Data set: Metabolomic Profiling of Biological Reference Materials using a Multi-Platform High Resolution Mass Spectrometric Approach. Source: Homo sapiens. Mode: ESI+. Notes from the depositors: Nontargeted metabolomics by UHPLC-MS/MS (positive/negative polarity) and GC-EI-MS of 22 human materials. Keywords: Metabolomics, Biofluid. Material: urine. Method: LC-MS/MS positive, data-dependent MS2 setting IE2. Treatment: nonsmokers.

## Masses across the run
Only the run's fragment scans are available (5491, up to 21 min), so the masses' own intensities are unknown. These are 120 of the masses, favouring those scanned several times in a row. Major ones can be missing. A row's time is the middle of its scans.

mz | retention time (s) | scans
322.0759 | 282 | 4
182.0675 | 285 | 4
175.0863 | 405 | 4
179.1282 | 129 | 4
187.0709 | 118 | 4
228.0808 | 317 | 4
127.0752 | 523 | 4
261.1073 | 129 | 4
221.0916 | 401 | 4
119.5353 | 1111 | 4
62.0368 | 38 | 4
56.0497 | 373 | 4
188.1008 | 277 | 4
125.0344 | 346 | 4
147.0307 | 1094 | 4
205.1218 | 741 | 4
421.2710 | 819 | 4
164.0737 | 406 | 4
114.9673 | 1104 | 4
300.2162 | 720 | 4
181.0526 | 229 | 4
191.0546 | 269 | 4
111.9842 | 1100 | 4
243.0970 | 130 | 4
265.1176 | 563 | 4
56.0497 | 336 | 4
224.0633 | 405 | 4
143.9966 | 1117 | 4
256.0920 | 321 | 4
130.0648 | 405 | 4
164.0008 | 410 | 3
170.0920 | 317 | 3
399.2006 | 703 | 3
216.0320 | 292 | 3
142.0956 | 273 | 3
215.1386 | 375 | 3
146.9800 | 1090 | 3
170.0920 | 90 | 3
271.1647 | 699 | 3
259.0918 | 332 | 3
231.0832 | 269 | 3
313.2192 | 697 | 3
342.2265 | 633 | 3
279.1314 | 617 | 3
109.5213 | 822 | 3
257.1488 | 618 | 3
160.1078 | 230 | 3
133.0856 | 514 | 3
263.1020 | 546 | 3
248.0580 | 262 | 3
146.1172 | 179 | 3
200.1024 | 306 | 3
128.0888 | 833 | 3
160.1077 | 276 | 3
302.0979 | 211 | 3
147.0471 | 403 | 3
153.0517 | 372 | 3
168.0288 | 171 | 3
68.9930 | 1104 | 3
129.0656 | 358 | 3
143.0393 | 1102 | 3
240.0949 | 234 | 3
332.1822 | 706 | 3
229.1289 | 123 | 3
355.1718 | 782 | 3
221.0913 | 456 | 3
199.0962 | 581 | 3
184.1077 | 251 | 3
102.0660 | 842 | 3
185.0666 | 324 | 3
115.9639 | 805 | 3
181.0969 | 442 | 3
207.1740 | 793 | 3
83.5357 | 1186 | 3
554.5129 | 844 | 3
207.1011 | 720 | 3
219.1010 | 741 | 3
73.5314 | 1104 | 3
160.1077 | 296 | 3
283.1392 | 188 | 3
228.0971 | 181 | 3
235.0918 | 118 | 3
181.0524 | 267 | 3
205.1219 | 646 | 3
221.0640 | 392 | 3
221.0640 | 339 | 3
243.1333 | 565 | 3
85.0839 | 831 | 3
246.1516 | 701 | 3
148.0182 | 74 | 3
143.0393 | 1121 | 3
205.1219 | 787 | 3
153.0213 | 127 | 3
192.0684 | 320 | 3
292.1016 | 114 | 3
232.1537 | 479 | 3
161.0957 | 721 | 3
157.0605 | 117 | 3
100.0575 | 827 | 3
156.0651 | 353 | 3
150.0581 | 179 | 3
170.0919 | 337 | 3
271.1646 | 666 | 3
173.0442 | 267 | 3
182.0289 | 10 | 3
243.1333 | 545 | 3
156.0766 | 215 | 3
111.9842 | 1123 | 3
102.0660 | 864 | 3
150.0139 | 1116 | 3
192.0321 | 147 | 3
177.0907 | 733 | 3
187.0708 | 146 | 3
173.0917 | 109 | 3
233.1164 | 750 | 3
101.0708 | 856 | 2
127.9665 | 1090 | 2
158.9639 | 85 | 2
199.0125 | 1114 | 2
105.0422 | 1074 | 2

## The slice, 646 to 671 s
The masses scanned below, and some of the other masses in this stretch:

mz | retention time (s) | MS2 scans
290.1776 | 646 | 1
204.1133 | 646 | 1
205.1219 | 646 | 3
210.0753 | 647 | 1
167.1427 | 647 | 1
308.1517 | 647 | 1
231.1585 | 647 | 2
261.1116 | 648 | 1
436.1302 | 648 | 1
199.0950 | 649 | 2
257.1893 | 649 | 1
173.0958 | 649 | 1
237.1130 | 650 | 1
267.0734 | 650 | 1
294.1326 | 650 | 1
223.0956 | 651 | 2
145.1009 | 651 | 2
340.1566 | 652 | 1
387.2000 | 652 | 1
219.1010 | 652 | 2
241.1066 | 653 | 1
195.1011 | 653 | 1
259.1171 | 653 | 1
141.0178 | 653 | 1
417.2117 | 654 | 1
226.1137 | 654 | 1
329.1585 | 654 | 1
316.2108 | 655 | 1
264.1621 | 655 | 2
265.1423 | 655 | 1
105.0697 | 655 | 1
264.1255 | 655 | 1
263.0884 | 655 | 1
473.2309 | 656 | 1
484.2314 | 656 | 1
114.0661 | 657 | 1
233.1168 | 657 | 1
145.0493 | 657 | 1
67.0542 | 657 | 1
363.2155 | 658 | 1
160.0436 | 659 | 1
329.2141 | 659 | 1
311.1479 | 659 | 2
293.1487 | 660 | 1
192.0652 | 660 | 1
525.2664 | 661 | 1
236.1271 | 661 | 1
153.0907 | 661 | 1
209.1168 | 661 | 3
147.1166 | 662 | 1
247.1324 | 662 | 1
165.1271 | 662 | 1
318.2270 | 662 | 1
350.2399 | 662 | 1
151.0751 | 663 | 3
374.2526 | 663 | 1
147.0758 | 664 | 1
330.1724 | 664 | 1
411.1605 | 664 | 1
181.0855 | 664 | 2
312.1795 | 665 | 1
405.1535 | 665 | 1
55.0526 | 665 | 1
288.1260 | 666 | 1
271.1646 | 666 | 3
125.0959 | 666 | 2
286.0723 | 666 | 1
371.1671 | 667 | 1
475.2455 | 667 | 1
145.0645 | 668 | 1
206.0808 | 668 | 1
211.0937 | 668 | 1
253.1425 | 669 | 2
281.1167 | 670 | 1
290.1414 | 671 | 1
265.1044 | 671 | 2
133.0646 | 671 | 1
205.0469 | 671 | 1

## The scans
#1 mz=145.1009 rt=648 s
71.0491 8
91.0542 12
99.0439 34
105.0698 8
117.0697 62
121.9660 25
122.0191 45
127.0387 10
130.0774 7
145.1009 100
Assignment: Ion formula probably C11H13+.

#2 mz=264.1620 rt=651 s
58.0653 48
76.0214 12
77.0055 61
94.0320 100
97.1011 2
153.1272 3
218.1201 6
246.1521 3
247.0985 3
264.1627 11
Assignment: C12H26NO3S+ fits the precursor's mass; [M+H]+ of C12H25NO3S. Structure not assigned.
Peak assignments: m/z 58.0653 C3H8N+; m/z 76.0214 C2H6NS+ loss of C10H20O3; m/z 77.0055 C2H5OS+ loss of C10H21NO2; m/z 94.0320 C2H8NOS+ loss of C10H18O2; m/z 218.1201 C10H20NO2S+ loss of C2H6O; m/z 264.1627 C12H26NO3S+ (precursor)

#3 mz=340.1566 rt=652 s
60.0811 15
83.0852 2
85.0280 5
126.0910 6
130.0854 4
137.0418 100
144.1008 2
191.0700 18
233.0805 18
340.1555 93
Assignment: Ion C17H26NO4S+, likely [M]+ of C17H26NO4S; structure open.
Ranked candidates for C17H26NO4S [M]+: 0.16 CSC(CC(=O)OC(CC(=O)O)C[N+](C)(C)C)c1ccccc1 (in silico); 0.84 not listed
Peak assignments: m/z 60.0811 C3H10N+; m/z 85.0280 C4H5O2+; m/z 126.0910 C7H12NO+; m/z 137.0418 C8H9S+; m/z 191.0700 C11H11O3+ loss of C6H15NOS; m/z 233.0805 C13H13O4+; m/z 340.1555 C17H26NO4S+ (precursor)

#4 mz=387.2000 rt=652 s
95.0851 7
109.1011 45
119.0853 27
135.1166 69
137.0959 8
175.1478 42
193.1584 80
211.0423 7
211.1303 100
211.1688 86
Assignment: Ion C19H31O8+, likely [M+H]+ of C19H30O8; structure open.
Peak assignments: m/z 95.0851 C7H11+; m/z 109.1011 C8H13+; m/z 119.0853 C9H11+; m/z 135.1166 C10H15+; m/z 137.0959 C9H13O+; m/z 175.1478 C13H19+; m/z 193.1584 C13H21O+ loss of C6H10O7; m/z 211.1688 C13H23O2+ loss of C6H8O6

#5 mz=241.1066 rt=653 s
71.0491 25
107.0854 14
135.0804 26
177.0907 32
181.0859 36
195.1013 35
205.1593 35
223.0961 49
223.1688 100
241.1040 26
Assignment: Ion C12H17O5+, likely [M+H]+ of C12H16O5; structure open.
Peak assignments: m/z 71.0491 C4H7O+ loss of C8H10O4; m/z 107.0854 C8H11+ loss of C4H6O5; m/z 135.0804 C9H11O+ loss of C3H6O4; m/z 177.0907 C11H13O2+ loss of CH2O2 + H2O; m/z 181.0859 C10H13O3+ loss of C2H4O2; m/z 195.1013 C11H15O3+ loss of CH2O2; m/z 223.0961 C12H15O4+ loss of H2O; m/z 241.1040 C12H17O5+ (precursor)

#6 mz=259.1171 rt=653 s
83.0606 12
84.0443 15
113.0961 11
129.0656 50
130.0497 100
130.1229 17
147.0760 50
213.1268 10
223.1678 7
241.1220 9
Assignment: Ion formula C12H19O6+; adduct and structure open. This ion alone may not settle the call. Some main peaks are unassigned, so the spectrum may be mixed.

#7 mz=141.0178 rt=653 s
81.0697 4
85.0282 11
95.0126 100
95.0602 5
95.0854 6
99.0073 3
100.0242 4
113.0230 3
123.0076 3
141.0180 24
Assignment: Ion formula C6H5O4+; adduct and structure open.
Peak assignments: m/z 85.0282 C4H5O2+ loss of C2O2; m/z 95.0126 C5H3O2+ loss of CH2O2; m/z 141.0180 C6H5O4+ (precursor)

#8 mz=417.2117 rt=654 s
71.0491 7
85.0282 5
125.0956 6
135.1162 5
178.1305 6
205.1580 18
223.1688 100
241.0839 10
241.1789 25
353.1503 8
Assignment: Ion formula probably C20H33O9+.
Peak assignments: m/z 71.0491 C4H7O+; m/z 85.0282 C4H5O2+; m/z 125.0956 C8H13O+; m/z 135.1162 C10H15+; m/z 205.1580 C14H21O+; m/z 223.1688 C14H23O2+ loss of C6H10O7; m/z 241.1789 C14H25O3+ loss of C6H8O6

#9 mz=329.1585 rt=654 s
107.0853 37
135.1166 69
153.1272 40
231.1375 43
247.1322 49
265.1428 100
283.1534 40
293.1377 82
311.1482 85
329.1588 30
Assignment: Ion formula C16H25O7+; adduct and structure open.
Peak assignments: m/z 107.0853 C8H11+; m/z 135.1166 C10H15+ loss of C6H10O7; m/z 153.1272 C10H17O+ loss of C6H8O6; m/z 231.1375 C15H19O2+; m/z 247.1322 C15H19O3+; m/z 265.1428 C15H21O4+ loss of CH2O2 + H2O; m/z 283.1534 C15H23O5+ loss of CH2O2; m/z 293.1377 C16H21O5+ loss of 2 H2O; m/z 311.1482 C16H23O6+ loss of H2O; m/z 329.1588 C16H25O7+ (precursor)

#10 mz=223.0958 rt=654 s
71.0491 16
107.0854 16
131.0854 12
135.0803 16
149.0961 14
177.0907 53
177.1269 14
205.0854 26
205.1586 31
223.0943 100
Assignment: Mass differences fit H2O to 205.0854, CH2O2 to 177.0907, C2H2O3 to 149.0961. By mass alone: 149.0961 C10H13O+, 135.0803 C9H11O+, 131.0854 C10H11+, 107.0854 C8H11+, 71.0491 C4H7O+.

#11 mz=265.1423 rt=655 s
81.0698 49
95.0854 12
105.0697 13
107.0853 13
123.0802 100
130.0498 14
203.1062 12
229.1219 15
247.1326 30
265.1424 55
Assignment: Ion formula C15H21O4+; adduct and structure open.
Peak assignments: m/z 81.0698 C6H9+ loss of C9H12O4; m/z 95.0854 C7H11+ loss of C8H10O4; m/z 105.0697 C8H9+ loss of C7H12O4; m/z 107.0853 C8H11+ loss of C7H10O4; m/z 123.0802 C8H11O+ loss of C7H10O3; m/z 203.1062 C13H15O2+ loss of C2H6O2; m/z 229.1219 C15H17O2+ loss of 2 H2O; m/z 247.1326 C15H19O3+ loss of H2O; m/z 265.1424 C15H21O4+ (precursor)

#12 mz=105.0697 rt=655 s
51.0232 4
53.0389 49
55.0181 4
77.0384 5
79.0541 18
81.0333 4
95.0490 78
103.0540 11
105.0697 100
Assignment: Ion formula C8H9+; adduct and structure open.

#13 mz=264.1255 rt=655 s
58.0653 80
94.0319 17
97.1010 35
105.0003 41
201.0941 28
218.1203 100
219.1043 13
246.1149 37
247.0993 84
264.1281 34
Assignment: Ion C11H22NO4S+, likely [M+H]+ of C11H21NO4S; structure open. Likely class: Carboxylic acids and derivatives.
Ranked candidates for C11H21NO4S [M+H]+: 0.18 CCCCCCC(SCC(N)C(=O)O)C(=O)O (in silico); 0.82 not listed
Peak assignments: m/z 58.0653 C3H8N+; m/z 94.0319 C2H8NOS+ loss of C9H14O3; m/z 97.1010 C7H13+ loss of C4H9NO4S; m/z 105.0003 C3H5O2S+ loss of C8H17NO2; m/z 201.0941 C10H17O2S+ loss of CH5NO2; m/z 218.1203 C10H20NO2S+ loss of CH2O2; m/z 219.1043 C10H19O3S+ loss of CH3NO; m/z 246.1149 C11H20NO3S+ loss of H2O; m/z 247.0993 C11H19O4S+ loss of NH3; m/z 264.1281 C11H22NO4S+ (precursor)

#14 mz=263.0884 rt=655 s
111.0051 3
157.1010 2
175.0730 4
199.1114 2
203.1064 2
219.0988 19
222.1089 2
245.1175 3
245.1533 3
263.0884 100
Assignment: Elutes with scan 5, and the two masses fit one molecule, C12H16O5, as [M+H]+ there and [M+Na]+ here. That would make the ion C12H16NaO5+.
Peak assignments: m/z 111.0051 C3H4NaO3+ loss of C9H12O2; m/z 175.0730 C9H12NaO2+ loss of C3H4O3; m/z 219.0988 C11H16NaO3+ loss of CO2; m/z 263.0884 C12H16NaO5+ (precursor)

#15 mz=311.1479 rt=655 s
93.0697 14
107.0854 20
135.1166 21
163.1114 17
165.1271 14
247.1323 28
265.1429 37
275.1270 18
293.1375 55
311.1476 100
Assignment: Ion formula C16H23O6+; adduct and structure open.
Peak assignments: m/z 93.0697 C7H9+; m/z 107.0854 C8H11+; m/z 135.1166 C10H15+ loss of C6H8O6; m/z 163.1114 C11H15O+ loss of C5H8O5; m/z 165.1271 C11H17O+ loss of C5H6O5; m/z 247.1323 C15H19O3+ loss of CH2O2 + H2O; m/z 265.1429 C15H21O4+ loss of CH2O2; m/z 275.1270 C16H19O4+ loss of 2 H2O; m/z 293.1375 C16H21O5+ loss of H2O; m/z 311.1476 C16H23O6+ (precursor)

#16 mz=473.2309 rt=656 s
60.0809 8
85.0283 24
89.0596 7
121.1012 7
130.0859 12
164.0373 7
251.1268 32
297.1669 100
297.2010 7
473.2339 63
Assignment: By mass alone: 130.0859 C6H12NO2+, 121.1012 C9H13+, 89.0596 C4H9O2+, 85.0283 C4H5O2+, 60.0809 C3H10N+. Ranked ion formulas (unconfirmed): C22H37N2O7S+, score 0.24.

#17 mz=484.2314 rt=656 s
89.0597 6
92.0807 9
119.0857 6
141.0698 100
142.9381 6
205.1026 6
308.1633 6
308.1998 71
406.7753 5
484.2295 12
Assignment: [M+H]+ of C27H33NO7; a weak lead is CN(CC=CC#CC(C)(C)COC1OC(C(=O)O)C(O)C(O)C1O)Cc1cccc2ccccc12 or something close to it.
Peak assignments: m/z 119.0857 C9H11+; m/z 141.0698 C11H9+; m/z 308.1633 C20H22NO2+ loss of C7H12O5; m/z 308.1998 C21H26NO+ loss of C6H8O6; m/z 484.2295 C27H34NO7+ (precursor)

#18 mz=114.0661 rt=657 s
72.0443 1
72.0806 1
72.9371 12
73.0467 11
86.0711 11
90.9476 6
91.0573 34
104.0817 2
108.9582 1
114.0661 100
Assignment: Ion formula probably C4H8N3O+. This spectrum alone may not be enough to confirm it.

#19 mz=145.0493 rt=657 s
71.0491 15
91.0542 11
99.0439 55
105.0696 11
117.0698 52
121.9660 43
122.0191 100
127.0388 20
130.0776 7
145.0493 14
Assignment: Ion formula C6H9O4+; adduct and structure open.

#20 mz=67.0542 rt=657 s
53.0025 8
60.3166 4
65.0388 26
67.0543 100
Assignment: Ion formula C5H7+; adduct and structure open. A better scan would help confirm this.

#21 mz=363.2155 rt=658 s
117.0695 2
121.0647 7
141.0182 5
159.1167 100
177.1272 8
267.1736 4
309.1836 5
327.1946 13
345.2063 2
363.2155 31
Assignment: Likely Hydrocortisone, CC12CCC(=O)C=C1CCC1C2C(O)CC2(C)C1CCC2(O)C(=O)CO (C21H30O5, [M+H]+).
Ranked candidates for C21H30O5 [M+H]+: 0.72 Hydrocortisone, CC12CCC(=O)C=C1CCC1C2C(O)CC2(C)C1CCC2(O)C(=O)CO; 0.07 CC1CC(=O)C=C2CCC3C(C(O)CC4(C)C3CCC4(O)C(=O)CO)C21; 0.06 CC12CCC(=O)C=C1CCC1C2C(O)CC2(C)C1CCC21OC1(O)CO; 0.03 16alpha-Hydroxycorticosterone, CC12CCC(=O)C=C1CCC1C2C(O)CC2(C)C1CC(O)C2C(=O)CO; 0.12 not listed
Peak assignments: m/z 121.0647 C8H9O+; m/z 141.0182 C6H5O4+; m/z 159.1167 C12H15+; m/z 177.1272 C12H17O+ loss of C9H14O4; m/z 267.1736 C19H23O+; m/z 309.1836 C21H25O2+ loss of 3 H2O; m/z 327.1946 C21H27O3+ loss of 2 H2O; m/z 363.2155 C21H31O5+ (precursor)

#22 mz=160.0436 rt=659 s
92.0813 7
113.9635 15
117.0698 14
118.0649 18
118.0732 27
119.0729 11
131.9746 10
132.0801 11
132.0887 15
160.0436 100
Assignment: No confident match or formula.

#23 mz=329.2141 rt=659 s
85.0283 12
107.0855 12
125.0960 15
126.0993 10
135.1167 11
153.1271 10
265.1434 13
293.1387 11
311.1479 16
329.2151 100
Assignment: Ion formula probably C17H30NO5+. The selected precursor is its M+1 isotope peak.

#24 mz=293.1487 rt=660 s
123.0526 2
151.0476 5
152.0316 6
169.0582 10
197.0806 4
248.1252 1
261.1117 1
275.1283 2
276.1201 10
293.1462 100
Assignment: Unassigned.

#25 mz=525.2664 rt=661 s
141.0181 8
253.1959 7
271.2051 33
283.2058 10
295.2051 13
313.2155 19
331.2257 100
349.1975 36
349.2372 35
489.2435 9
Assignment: Ion C27H41O10+, likely [M+H]+ of C27H40O10; structure open. Likely class: Steroids and steroid derivatives.
Ranked candidates for C27H42O11 [M+H-H2O]+: 0.10 Cortolone-3-glucuronide, CC12CC(OC3OC(C(=O)O)C(O)C(O)C3O)CCC1CCC1C2C(=O)CC2(C)C1CCC2(O)C(O)CO; 0.90 not listed
Peak assignments: m/z 141.0181 C6H5O4+; m/z 271.2051 C19H27O+; m/z 283.2058 C20H27O+; m/z 295.2051 C21H27O+; m/z 313.2155 C21H29O2+; m/z 331.2257 C21H31O3+ loss of C6H10O7; m/z 349.2372 C21H33O4+ loss of C6H8O6

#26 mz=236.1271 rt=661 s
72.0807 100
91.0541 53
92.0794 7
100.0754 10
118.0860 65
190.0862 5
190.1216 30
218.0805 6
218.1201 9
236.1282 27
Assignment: C13H17NO3, [M+H]+, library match (level 2). SMILES c1ccc(CC(=O)NC(C(=O)O)C(C)C)cc1 Regioisomers cannot be ruled out by MS2.
Peak assignments: m/z 72.0807 C4H10N+ valine immonium; m/z 91.0541 C7H7+ benzyl/tropylium; m/z 118.0860 C5H12NO2+ (piece *NC(C(=O)O)C(C)C); m/z 190.1216 C12H16NO+ loss of CH2O2; m/z 236.1282 C13H18NO3+ (precursor)

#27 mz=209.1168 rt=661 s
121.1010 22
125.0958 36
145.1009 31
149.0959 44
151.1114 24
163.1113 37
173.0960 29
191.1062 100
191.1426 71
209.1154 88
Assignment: Mass differences fit H2O to 191.1062, CH2O2 to 163.1113, C2H4O2 to 149.0959, CH2O2 + H2O to 145.1009. By mass alone: 163.1113 C11H15O+, 151.1114 C10H15O+, 149.0959 C10H13O+, 145.1009 C11H13+, 125.0958 C8H13O+, 121.1010 C9H13+.

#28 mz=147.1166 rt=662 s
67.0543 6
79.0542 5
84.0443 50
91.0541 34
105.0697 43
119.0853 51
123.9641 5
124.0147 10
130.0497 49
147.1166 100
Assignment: Ion formula probably C11H15+.
Peak assignments: m/z 67.0543 C5H7+ loss of C6H8; m/z 79.0542 C6H7+ loss of C5H8; m/z 91.0541 C7H7+ loss of C4H8; m/z 105.0697 C8H9+ loss of C3H6; m/z 119.0853 C9H11+ loss of C2H4; m/z 147.1166 C11H15+ (precursor)

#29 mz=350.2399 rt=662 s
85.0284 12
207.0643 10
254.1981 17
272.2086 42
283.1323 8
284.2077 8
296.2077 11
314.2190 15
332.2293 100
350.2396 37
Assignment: Ion formula probably C21H33O4+. The selected precursor is its M+1 isotope peak.

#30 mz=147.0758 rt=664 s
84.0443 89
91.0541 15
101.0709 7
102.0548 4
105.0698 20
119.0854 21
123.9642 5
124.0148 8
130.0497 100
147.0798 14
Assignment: [M+H]+ of C5H10N2O3; best candidate, uncertain: Glutamine, NC(=O)CCC(N)C(=O)O.
Ranked candidates for C5H10N2O3 [M+H]+: 0.68 Glutamine, NC(=O)CCC(N)C(=O)O; 0.32 not listed
Peak assignments: m/z 84.0443 C4H6NO+ loss of CH5NO2; m/z 101.0709 C4H9N2O+ loss of CH2O2; m/z 130.0497 C5H8NO3+ loss of NH3

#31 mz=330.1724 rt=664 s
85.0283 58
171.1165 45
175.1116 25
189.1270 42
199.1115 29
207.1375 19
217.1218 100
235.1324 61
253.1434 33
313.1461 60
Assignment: Ion formula probably C16H28NO4S+.
Peak assignments: m/z 85.0283 C4H5O2+; m/z 171.1165 C13H15+; m/z 175.1116 C12H15O+; m/z 189.1270 C13H17O+; m/z 199.1115 C14H15O+; m/z 207.1375 C13H19O2+ loss of C3H9NO2S; m/z 217.1218 C14H17O2+; m/z 235.1324 C14H19O3+; m/z 253.1434 C14H21O4+ loss of C2H7NS; m/z 313.1461 C16H25O4S+ loss of NH3

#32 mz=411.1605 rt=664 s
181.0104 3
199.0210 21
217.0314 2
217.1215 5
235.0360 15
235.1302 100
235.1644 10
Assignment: Ion C18H28NaO9+, likely [M+Na]+ of C18H28O9; structure open.
Peak assignments: m/z 199.0210 C6H8NaO6+; m/z 217.1215 C14H17O2+; m/z 235.1302 C12H20NaO3+ loss of C6H8O6

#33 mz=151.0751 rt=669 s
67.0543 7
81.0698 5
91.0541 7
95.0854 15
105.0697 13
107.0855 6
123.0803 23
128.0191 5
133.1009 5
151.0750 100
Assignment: Ion formula C9H11O2+; adduct and structure open.
Peak assignments: m/z 67.0543 C5H7+ loss of C4H4O2; m/z 81.0698 C6H9+ loss of C3H2O2; m/z 91.0541 C7H7+ loss of C2H4O2; m/z 95.0854 C7H11+ loss of C2O2; m/z 105.0697 C8H9+ loss of CH2O2; m/z 107.0855 C8H11+ loss of CO2; m/z 123.0803 C8H11O+ loss of CO; m/z 151.0750 C9H11O2+ (precursor)

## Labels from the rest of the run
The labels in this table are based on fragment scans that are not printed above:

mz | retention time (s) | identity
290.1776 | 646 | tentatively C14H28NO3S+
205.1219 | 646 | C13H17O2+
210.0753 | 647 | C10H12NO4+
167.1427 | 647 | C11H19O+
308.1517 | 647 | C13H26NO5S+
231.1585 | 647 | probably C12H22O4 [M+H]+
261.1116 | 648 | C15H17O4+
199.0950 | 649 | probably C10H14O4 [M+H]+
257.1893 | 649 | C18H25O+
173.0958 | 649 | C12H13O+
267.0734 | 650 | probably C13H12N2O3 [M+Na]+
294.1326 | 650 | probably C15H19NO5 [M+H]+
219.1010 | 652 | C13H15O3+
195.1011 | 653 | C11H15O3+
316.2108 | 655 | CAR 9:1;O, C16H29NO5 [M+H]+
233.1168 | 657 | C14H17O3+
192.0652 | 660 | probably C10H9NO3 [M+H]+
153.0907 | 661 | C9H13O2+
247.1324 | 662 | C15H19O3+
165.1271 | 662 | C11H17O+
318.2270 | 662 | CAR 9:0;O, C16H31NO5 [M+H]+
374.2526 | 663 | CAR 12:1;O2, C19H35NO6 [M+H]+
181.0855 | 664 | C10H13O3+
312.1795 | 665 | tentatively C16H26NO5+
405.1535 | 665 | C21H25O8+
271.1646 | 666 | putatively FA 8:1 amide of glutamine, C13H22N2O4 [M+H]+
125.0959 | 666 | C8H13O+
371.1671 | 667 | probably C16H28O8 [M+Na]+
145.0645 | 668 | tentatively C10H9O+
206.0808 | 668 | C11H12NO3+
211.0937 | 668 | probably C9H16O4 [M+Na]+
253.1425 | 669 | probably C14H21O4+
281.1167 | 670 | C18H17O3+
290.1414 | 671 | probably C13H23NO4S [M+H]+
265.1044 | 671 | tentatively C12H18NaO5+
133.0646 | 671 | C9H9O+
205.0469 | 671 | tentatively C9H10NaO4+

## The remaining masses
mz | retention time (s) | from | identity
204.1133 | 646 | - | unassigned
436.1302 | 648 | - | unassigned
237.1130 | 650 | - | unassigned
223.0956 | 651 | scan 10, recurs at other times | unassigned (perhaps background, or a peak's tail)
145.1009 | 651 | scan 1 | tentatively C11H13+
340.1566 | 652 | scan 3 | probably C17H26NO4S [M]+
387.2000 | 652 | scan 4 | probably C19H30O8 [M+H]+
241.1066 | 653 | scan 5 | probably C12H16O5 [M+H]+
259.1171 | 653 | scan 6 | probably C12H19O6+ (the spectrum may be mixed)
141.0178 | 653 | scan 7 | C6H5O4+
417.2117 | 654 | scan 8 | tentatively C20H33O9+
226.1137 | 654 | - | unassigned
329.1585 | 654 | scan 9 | C16H25O7+
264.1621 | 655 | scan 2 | probably C12H25NO3S [M+H]+
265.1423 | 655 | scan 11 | C15H21O4+
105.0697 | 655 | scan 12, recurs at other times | probably C8H9+ (perhaps background, or a peak's tail)
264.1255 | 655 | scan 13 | probably C11H21NO4S [M+H]+
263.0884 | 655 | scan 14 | C12H16NaO5+
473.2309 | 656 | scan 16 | unassigned
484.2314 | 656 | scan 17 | tentatively CN(CC=CC#CC(C)(C)COC1OC(C(=O)O)C(O)C(O)C1O)Cc1cccc2ccccc12 or an isomer, C27H33NO7 [M+H]+
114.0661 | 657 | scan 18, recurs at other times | tentatively C4H8N3O+ (perhaps background, or a peak's tail)
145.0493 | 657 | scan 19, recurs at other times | probably C6H9O4+ (perhaps background, or a peak's tail)
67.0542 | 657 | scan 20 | probably C5H7+
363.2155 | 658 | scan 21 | likely Hydrocortisone, C21H30O5 [M+H]+
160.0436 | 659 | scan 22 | unassigned
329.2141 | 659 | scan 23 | perhaps an isotope peak of C17H30NO5+
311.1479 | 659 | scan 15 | C16H23O6+
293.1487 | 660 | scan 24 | unassigned
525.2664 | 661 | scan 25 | probably C27H40O10 [M+H]+
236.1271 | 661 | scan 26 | putatively CC(C)C(NC(=O)Cc1ccccc1)C(=O)O, C13H17NO3 [M+H]+
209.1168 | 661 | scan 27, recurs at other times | unassigned (perhaps background, or a peak's tail)
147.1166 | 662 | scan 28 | tentatively C11H15+
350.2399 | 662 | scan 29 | perhaps an isotope peak of C21H33O4+
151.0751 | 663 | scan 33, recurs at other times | C9H11O2+ (perhaps background, or a peak's tail)
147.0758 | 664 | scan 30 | tentatively Glutamine, C5H10N2O3 [M+H]+
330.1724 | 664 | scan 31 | tentatively C16H28NO4S+
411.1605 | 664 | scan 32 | probably C18H28O9 [M+Na]+
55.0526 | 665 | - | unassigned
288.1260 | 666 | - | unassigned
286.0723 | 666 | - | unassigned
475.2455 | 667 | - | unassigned